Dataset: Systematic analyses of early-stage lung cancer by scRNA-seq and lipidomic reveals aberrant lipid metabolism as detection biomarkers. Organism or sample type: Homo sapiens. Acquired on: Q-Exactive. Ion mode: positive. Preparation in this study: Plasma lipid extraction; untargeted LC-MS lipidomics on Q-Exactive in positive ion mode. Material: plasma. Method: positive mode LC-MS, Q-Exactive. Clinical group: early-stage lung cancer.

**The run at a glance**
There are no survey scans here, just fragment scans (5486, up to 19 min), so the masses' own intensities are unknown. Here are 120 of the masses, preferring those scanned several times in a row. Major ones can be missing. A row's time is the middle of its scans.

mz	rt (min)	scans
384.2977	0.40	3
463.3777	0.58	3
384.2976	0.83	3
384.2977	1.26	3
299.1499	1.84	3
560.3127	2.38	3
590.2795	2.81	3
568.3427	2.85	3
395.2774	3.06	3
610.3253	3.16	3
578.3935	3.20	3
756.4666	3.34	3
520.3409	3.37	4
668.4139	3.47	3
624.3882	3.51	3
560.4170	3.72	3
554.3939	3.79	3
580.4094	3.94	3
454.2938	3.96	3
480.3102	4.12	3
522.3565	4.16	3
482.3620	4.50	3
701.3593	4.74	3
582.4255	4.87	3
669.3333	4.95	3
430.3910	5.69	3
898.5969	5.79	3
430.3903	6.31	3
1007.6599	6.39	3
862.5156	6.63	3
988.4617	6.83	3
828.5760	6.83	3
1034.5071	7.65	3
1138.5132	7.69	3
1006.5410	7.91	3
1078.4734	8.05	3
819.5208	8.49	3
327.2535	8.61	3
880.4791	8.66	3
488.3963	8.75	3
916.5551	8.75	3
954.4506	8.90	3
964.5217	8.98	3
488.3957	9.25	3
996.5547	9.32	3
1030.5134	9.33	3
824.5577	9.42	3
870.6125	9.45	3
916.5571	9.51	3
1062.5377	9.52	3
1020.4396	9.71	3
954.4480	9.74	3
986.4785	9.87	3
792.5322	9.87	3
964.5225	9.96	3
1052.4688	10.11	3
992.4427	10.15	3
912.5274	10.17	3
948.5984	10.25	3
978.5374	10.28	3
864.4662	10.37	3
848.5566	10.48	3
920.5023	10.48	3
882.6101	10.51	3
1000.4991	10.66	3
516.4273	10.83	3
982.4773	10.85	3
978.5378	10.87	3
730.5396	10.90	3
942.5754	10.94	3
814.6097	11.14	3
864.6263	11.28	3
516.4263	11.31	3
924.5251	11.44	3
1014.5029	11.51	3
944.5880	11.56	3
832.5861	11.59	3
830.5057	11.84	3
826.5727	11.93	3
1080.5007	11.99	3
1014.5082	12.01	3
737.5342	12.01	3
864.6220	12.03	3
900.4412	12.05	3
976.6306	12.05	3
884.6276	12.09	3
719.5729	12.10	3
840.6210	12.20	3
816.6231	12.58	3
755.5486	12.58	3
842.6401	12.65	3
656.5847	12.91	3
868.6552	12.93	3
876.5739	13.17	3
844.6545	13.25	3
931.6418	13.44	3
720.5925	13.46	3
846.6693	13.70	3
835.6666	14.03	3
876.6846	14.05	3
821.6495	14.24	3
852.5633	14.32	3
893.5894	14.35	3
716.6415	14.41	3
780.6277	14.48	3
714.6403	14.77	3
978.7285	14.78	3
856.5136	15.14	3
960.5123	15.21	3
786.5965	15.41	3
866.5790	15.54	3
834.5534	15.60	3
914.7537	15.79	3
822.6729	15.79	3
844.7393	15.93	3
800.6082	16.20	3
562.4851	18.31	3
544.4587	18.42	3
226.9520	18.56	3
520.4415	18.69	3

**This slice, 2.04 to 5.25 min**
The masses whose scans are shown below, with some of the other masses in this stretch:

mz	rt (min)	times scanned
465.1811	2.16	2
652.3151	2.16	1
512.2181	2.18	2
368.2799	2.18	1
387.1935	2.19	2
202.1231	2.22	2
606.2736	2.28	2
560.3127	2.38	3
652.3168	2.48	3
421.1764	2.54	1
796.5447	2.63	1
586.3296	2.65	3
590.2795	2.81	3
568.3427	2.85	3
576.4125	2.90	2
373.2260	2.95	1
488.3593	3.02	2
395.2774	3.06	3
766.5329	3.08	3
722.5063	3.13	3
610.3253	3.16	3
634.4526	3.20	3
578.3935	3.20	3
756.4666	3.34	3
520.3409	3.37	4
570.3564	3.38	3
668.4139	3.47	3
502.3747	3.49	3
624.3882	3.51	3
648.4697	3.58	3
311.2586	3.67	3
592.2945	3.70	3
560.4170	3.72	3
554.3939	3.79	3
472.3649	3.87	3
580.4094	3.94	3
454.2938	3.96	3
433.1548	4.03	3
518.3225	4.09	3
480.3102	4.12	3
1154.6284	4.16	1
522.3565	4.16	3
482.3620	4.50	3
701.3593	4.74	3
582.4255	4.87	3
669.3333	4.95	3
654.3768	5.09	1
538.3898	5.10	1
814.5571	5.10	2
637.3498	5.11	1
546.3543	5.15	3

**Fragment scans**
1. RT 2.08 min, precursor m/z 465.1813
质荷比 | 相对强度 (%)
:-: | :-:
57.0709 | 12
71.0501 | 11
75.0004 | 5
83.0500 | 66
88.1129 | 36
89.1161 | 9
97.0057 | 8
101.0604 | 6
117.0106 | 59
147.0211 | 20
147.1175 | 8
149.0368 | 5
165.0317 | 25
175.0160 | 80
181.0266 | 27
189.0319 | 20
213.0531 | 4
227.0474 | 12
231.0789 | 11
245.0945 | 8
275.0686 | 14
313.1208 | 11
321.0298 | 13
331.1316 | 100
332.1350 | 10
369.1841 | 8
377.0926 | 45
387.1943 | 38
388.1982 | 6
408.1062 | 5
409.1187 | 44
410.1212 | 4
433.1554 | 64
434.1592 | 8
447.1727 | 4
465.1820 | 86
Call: Tentative composition C20H35O8P2+. Another ion of the same compound would help confirm this. Estimated probability 0.67.
Annotated peaks: 465.1820 = C20H35O8P2+ (precursor); 447.1727 = C20H33O7P2+; 433.1554 = C19H31O7P2+; 409.1187 = C16H27O8P2+; 377.0926 = C15H23O7P2+; 369.1841 = C19H30O5P+; 321.0298 = C11H15O7P2+; 313.1208 = C15H22O5P+; 245.0945 = C11H18O4P+; 231.0789 = C10H16O4P+; 227.0474 = C10H12O4P+; 189.0319 = C7H10O4P+; 181.0266 = C5H10O5P+; 175.0160 = C6H8O4P+; 165.0317 = C5H10O4P+; 149.0368 = C5H10O3P+; 147.1175 = C11H15+; 147.0211 = C5H8O3P+; 101.0604 = C5H9O2+; 97.0057 = CH6O3P+; 83.0500 = C5H7O+; 71.0501 = C4H7O+; 57.0709 = C4H9+

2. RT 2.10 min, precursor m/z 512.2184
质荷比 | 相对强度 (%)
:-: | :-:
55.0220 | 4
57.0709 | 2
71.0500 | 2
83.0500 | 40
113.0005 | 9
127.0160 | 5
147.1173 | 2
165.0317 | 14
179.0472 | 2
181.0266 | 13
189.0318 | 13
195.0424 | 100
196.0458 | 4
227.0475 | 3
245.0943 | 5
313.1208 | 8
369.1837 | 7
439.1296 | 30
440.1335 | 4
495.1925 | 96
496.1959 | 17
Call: Losses from the precursor: NH3 to 495.1925. Ranked ion formulas (unconfirmed): C21H40NO9P2+ 0.53. Under C21H40NO9P2+: peaks explained: 495.1925 C21H37O9P2+, 439.1296 C17H29O9P2+, 369.1837 C19H30O5P+, 313.1208 C15H22O5P+, 245.0943 C11H18O4P+, 195.0424 C6H12O5P+, 189.0318 C7H10O4P+, 181.0266 C5H10O5P+, 165.0317 C5H10O4P+, 127.0160 C2H8O4P+, 113.0005 CH6O4P+, 83.0500 C5H7O+.

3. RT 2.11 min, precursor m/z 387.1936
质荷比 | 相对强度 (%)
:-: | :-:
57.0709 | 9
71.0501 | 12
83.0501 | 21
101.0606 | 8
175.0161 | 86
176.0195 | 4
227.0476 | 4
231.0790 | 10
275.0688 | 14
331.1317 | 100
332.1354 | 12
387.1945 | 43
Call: Tentative composition C21H27N2O5+. Estimated probability 0.75.
Annotated peaks: 387.1945 = C21H27N2O5+ (precursor); 331.1317 = C17H19N2O5+; 275.0688 = C13H11N2O5+; 231.0790 = C12H11N2O3+; 227.0476 = C12H7N2O3+; 101.0606 = C5H9O2+; 83.0501 = C5H7O+; 71.0501 = C4H7O+; 57.0709 = C4H9+

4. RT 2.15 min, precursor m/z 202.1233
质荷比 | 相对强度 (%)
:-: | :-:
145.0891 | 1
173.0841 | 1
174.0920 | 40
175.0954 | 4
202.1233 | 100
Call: Tentatively 6-ethoxy-2,4-dimethylquinoline, CCOc1ccc2nc(C)cc(C)c2c1 (C13H15NO, [M+H]+). Estimated probability 0.67. Likely class: Quinolines and derivatives.
Structure candidates for C13H15NO [M+H]+, most likely first: 6-ethoxy-2,4-dimethylquinoline, CCOc1ccc2nc(C)cc(C)c2c1 (0.67); not listed (0.33)
Annotated peaks: 202.1233 = C13H16NO+ (precursor); 174.0920 = C11H12NO+

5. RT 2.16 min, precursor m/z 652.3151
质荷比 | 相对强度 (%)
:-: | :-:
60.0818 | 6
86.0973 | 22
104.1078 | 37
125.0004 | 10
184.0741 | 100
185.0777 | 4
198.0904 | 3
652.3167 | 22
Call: Fragments with one fitting formula: 104.1078 C5H14NO+, 86.0973 C5H12N+, 60.0818 C3H10N+. Commonly read as 104.1078 (choline), though other structures fit.

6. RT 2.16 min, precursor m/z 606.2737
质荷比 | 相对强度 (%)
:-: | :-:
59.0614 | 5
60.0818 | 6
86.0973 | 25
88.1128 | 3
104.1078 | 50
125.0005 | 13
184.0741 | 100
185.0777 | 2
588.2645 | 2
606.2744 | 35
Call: Fragments with one fitting formula: 104.1078 C5H14NO+, 86.0973 C5H12N+, 60.0818 C3H10N+, 59.0614 C2H7N2+. Commonly read as 104.1078 (choline), though other structures fit.

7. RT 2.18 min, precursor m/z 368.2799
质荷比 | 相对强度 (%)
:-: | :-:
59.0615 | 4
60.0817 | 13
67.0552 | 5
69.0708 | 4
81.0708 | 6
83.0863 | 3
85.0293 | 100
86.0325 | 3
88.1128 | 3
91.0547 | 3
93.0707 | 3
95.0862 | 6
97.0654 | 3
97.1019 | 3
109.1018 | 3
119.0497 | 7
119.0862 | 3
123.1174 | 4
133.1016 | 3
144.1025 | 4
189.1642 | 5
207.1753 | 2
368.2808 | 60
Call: Level 3: CAR 14:2 | C21H37NO4 | [M+H]+.
Annotated peaks: 368.2808 = C21H38NO4+ (precursor); 189.1642 = C14H21+; 119.0497 = C8H7O+; 95.0862 = C7H11+; 85.0293 = C4H5O2+; 81.0708 = C6H9+; 69.0708 = C5H9+; 67.0552 = C5H7+; 60.0817 = C3H10N+

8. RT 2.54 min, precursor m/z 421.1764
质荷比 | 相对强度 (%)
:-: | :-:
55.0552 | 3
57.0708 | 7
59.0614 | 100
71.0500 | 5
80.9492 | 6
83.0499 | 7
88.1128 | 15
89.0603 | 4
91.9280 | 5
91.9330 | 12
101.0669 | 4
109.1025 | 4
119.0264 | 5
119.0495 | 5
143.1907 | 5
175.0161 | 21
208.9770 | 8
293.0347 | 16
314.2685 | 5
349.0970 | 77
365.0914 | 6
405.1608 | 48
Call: Fragments with one fitting formula: 88.1128 C5H14N+, 59.0614 C2H7N2+, 57.0708 C4H9+. Ranked ion formulas (unconfirmed): C24H25N2O5+ 0.39.

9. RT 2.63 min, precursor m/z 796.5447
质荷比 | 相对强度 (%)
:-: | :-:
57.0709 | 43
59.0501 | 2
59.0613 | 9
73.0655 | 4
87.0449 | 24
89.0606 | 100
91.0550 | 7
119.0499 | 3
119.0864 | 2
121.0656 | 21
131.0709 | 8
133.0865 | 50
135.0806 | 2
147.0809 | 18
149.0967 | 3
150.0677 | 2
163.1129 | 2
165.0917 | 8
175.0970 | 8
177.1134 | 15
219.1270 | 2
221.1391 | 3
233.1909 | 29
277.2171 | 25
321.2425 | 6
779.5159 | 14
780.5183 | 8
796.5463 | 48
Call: Ion C40H78NO14+, likely [M+NH4]+ of C40H74O14; structure open. Estimated probability 0.97. Likely class: Benzene and substituted derivatives.
Structure candidates for C40H74O14 [M+NH4]+, most likely first: Triton X-100.13, CC(C)(C)CC(C)(C)c1ccc(OCCOCCOCCOCCOCCOCCOCCOCCOCCOCCOCCOCCOCCO)cc1 (0.48); CCCCCCCCc1ccc(OCCOCCOCCOCCOCCOCCOCCOCCOCCOCCOCCOCCOCCO)cc1 (0.15); not listed (0.37)
Annotated peaks: 796.5463 = C40H78NO14+ (precursor); 780.5183 = C39H74NO14+; 779.5159 = C40H75O14+; 321.2425 = C20H33O3+; 277.2171 = C18H29O2+; 233.1909 = C16H25O+; 177.1134 = C8H17O4+; 175.0970 = C8H15O4+; 165.0917 = C10H13O2+; 147.0809 = C10H11O+; 133.0865 = C6H13O3+; 131.0709 = C6H11O3+; 121.0656 = C8H9O+; 91.0550 = C7H7+; 89.0606 = C4H9O2+; 87.0449 = C4H7O2+; 57.0709 = C4H9+

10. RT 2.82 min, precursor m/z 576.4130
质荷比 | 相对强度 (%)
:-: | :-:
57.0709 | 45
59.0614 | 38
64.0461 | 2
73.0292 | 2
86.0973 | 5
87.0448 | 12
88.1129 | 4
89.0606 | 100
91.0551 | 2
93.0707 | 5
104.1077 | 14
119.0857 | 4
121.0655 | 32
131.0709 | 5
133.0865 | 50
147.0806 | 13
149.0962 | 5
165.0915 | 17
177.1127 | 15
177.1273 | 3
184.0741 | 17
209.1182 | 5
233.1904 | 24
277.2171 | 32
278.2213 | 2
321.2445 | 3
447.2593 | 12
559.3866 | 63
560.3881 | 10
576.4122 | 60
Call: The ion is C30H58NO9+. Estimated probability 1.00.
Annotated peaks: 576.4122 = C30H58NO9+ (precursor); 559.3866 = C30H55O9+; 447.2593 = C22H39O9+; 277.2171 = C18H29O2+; 233.1904 = C16H25O+; 209.1182 = C12H17O3+; 177.1127 = C8H17O4+; 165.0915 = C10H13O2+; 149.0962 = C10H13O+; 147.0806 = C10H11O+; 133.0865 = C6H13O3+; 131.0709 = C6H11O3+; 121.0655 = C8H9O+; 119.0857 = C9H11+; 93.0707 = C7H9+; 89.0606 = C4H9O2+; 87.0448 = C4H7O2+; 57.0709 = C4H9+

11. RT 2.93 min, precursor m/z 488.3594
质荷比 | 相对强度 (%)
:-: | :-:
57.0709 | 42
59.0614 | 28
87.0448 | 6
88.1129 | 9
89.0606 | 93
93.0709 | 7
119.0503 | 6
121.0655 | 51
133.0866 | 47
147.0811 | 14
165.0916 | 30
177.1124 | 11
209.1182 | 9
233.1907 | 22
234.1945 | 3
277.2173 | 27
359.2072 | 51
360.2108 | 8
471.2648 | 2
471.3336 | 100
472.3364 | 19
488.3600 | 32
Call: Likely CC(C)(C)CC(C)(C)c1ccc(OCCOCCOCCOCCOCCOCCO)cc1 (C26H46O7, [M+NH4]+). Estimated probability 0.77. Likely class: Benzene and substituted derivatives.
Structure candidates for C26H46O7 [M+NH4]+, most likely first: CC(C)(C)CC(C)(C)c1ccc(OCCOCCOCCOCCOCCOCCO)cc1 (0.77); not listed (0.23)
Annotated peaks: 488.3600 = C26H50NO7+ (precursor); 471.3336 = C26H47O7+; 359.2072 = C18H31O7+ (*c1ccc(OCCOCCOCCOCCOCCOCCO)cc1); 233.1907 = C16H25O+ (*CCOc1ccc(C(C)(C)CC(C)(C)C)cc1); 209.1182 = C12H17O3+; 165.0916 = C10H13O2+; 147.0811 = C10H11O+; 121.0655 = C8H9O+; 119.0503 = C8H7O+; 93.0709 = C7H9+; 87.0448 = C4H7O2+; 57.0709 = C4H9+ (*C(C)(C)C)

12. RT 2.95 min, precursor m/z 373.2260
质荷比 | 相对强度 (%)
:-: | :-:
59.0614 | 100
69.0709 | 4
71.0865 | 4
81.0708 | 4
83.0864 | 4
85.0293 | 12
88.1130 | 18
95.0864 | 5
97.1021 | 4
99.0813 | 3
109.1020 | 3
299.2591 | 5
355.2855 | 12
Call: The ion is C18H34N2O4P+. Another ion of the same compound would help confirm this. Estimated probability 0.94.
Annotated peaks: 95.0864 = C7H11+; 88.1130 = C5H14N+; 83.0864 = C6H11+; 69.0709 = C5H9+; 59.0614 = C2H7N2+

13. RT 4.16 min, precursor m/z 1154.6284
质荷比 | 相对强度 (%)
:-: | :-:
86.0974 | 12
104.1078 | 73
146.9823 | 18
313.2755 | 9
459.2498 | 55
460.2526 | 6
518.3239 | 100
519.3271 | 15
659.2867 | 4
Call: Fragments with one fitting formula: 104.1078 C5H14NO+, 86.0974 C5H12N+. Commonly read as 104.1078 (choline), though other structures fit.

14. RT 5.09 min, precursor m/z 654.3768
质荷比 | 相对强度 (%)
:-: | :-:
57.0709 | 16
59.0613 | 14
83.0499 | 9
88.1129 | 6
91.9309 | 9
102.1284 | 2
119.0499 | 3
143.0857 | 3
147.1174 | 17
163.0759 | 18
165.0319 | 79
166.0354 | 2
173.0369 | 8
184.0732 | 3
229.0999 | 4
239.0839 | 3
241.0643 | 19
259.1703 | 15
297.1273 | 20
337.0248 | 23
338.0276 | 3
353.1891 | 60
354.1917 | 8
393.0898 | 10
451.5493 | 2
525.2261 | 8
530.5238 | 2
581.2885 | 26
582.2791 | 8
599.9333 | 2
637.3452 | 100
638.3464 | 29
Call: Fragments with one fitting formula: 147.1174 C11H15+, 88.1129 C5H14N+, 59.0613 C2H7N2+, 57.0709 C4H9+.

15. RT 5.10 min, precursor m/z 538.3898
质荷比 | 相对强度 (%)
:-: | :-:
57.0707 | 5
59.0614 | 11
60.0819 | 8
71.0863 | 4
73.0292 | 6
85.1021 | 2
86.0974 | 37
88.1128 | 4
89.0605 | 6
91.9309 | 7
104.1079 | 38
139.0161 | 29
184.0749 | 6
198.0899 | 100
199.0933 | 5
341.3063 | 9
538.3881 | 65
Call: Ion C27H57NO7P+, likely [M+H]+ of C27H56NO7P; structure open. Estimated probability 0.86. Likely class: Glycerophospholipids.
Structure candidates, most likely first: CCCCCCCCCCCCCCCCOCC(COP(=O)(OC)OCC[N+](C)(C)C)OC(C)=O as [M]+ (0.12); CCCCCCCCCCCCCCCCCC(=O)OCC(O)COP(=O)([O-])OCCC[N+](C)(C)C as [M+H]+ (0.05); CCCCCCCCCCCCCCCCCC(=O)OCC(COP(=O)(O)OCC[N+](C)(C)C)OC as [M+H]+ (0.03); not listed (0.80)
Annotated peaks: 538.3881 = C27H57NO7P+ (precursor); 341.3063 = C21H41O3+; 198.0899 = C6H17NO4P+; 139.0161 = C3H8O4P+; 104.1079 = C5H14NO+; 88.1128 = C5H14N+; 86.0974 = C5H12N+; 73.0292 = C3H5O2+; 71.0863 = C5H11+; 60.0819 = C3H10N+; 57.0707 = C4H9+

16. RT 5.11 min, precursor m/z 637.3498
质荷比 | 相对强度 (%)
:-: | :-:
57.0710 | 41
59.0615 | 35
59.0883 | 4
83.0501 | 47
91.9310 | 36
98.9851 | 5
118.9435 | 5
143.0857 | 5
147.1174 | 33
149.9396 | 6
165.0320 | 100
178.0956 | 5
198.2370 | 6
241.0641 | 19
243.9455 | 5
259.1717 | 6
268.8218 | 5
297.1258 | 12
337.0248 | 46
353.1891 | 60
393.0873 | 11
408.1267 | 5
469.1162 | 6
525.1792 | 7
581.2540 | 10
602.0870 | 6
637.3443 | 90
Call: Fragments with one fitting formula: 147.1174 C11H15+, 59.0615 C2H7N2+, 57.0710 C4H9+.

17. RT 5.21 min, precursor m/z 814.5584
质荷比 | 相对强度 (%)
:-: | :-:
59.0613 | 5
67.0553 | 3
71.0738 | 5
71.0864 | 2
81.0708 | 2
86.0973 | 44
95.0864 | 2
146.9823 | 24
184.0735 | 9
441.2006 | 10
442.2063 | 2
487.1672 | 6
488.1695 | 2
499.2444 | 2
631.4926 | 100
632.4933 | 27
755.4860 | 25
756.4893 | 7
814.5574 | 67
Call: Probably PC 34:1;O2, C42H82NO10P, as [M+Na]+. Estimated probability 0.79.
Annotated peaks: 814.5574 = C42H82NNaO10P+ (precursor); 755.4860 = C39H73NaO10P+; 146.9823 = C2H5NaO4P+; 86.0973 = C5H12N+

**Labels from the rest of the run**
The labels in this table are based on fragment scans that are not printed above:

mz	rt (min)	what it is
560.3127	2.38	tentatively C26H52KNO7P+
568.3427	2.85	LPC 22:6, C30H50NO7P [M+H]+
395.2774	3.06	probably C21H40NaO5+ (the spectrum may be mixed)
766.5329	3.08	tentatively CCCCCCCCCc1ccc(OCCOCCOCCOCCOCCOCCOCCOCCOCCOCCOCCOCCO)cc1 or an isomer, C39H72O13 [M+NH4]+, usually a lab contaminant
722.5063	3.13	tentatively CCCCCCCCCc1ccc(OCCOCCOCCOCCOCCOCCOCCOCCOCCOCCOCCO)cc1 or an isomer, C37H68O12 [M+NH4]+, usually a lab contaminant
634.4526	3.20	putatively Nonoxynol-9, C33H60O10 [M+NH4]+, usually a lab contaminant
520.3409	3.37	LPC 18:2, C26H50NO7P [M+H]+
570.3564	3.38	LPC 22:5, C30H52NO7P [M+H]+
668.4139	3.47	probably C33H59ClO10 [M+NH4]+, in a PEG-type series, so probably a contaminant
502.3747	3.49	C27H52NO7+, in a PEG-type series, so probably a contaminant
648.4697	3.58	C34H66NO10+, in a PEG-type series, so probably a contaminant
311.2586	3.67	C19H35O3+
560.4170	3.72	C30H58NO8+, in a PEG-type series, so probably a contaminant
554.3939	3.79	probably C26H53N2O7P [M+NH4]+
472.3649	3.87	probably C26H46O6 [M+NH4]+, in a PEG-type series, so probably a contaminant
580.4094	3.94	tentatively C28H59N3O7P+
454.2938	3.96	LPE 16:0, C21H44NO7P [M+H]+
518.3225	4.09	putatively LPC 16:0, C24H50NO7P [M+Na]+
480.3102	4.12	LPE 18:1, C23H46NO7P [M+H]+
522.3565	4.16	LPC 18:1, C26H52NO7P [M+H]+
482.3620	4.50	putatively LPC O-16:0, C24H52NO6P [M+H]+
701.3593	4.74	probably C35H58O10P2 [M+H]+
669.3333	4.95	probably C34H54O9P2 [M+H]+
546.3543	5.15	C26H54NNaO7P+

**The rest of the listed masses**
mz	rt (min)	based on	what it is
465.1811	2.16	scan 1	tentatively C20H35O8P2+
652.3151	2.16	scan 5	unassigned
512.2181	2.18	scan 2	unassigned
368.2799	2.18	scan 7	CAR 14:2, C21H37NO4 [M+H]+
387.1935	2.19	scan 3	tentatively C21H27N2O5+
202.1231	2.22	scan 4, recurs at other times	tentatively 6-ethoxy-2,4-dimethylquinoline, C13H15NO [M+H]+ (perhaps background, or a peak's tail)
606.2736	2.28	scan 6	unassigned
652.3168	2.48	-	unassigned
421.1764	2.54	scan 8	unassigned
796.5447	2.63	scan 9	probably C40H74O14 [M+NH4]+, in a PEG-type series, so probably a contaminant
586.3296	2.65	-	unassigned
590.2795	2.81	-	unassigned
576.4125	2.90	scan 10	C30H58NO9+, in a PEG-type series, so probably a contaminant
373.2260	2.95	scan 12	probably C18H34N2O4P+
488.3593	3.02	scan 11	likely CC(C)(C)CC(C)(C)c1ccc(OCCOCCOCCOCCOCCOCCO)cc1, C26H46O7 [M+NH4]+, usually a lab contaminant
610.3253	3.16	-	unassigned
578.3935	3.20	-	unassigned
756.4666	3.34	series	likely an ethoxylated polymer, in a series with steps of C2H4O
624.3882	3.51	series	likely an ethoxylated polymer, in a series with steps of C2H4O
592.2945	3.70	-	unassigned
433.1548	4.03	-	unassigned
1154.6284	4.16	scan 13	unassigned
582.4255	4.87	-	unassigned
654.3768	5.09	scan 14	unassigned
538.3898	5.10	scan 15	probably C27H56NO7P [M+H]+
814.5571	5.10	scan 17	likely PC 34:1;O2, C42H82NO10P [M+Na]+
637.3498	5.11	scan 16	unassigned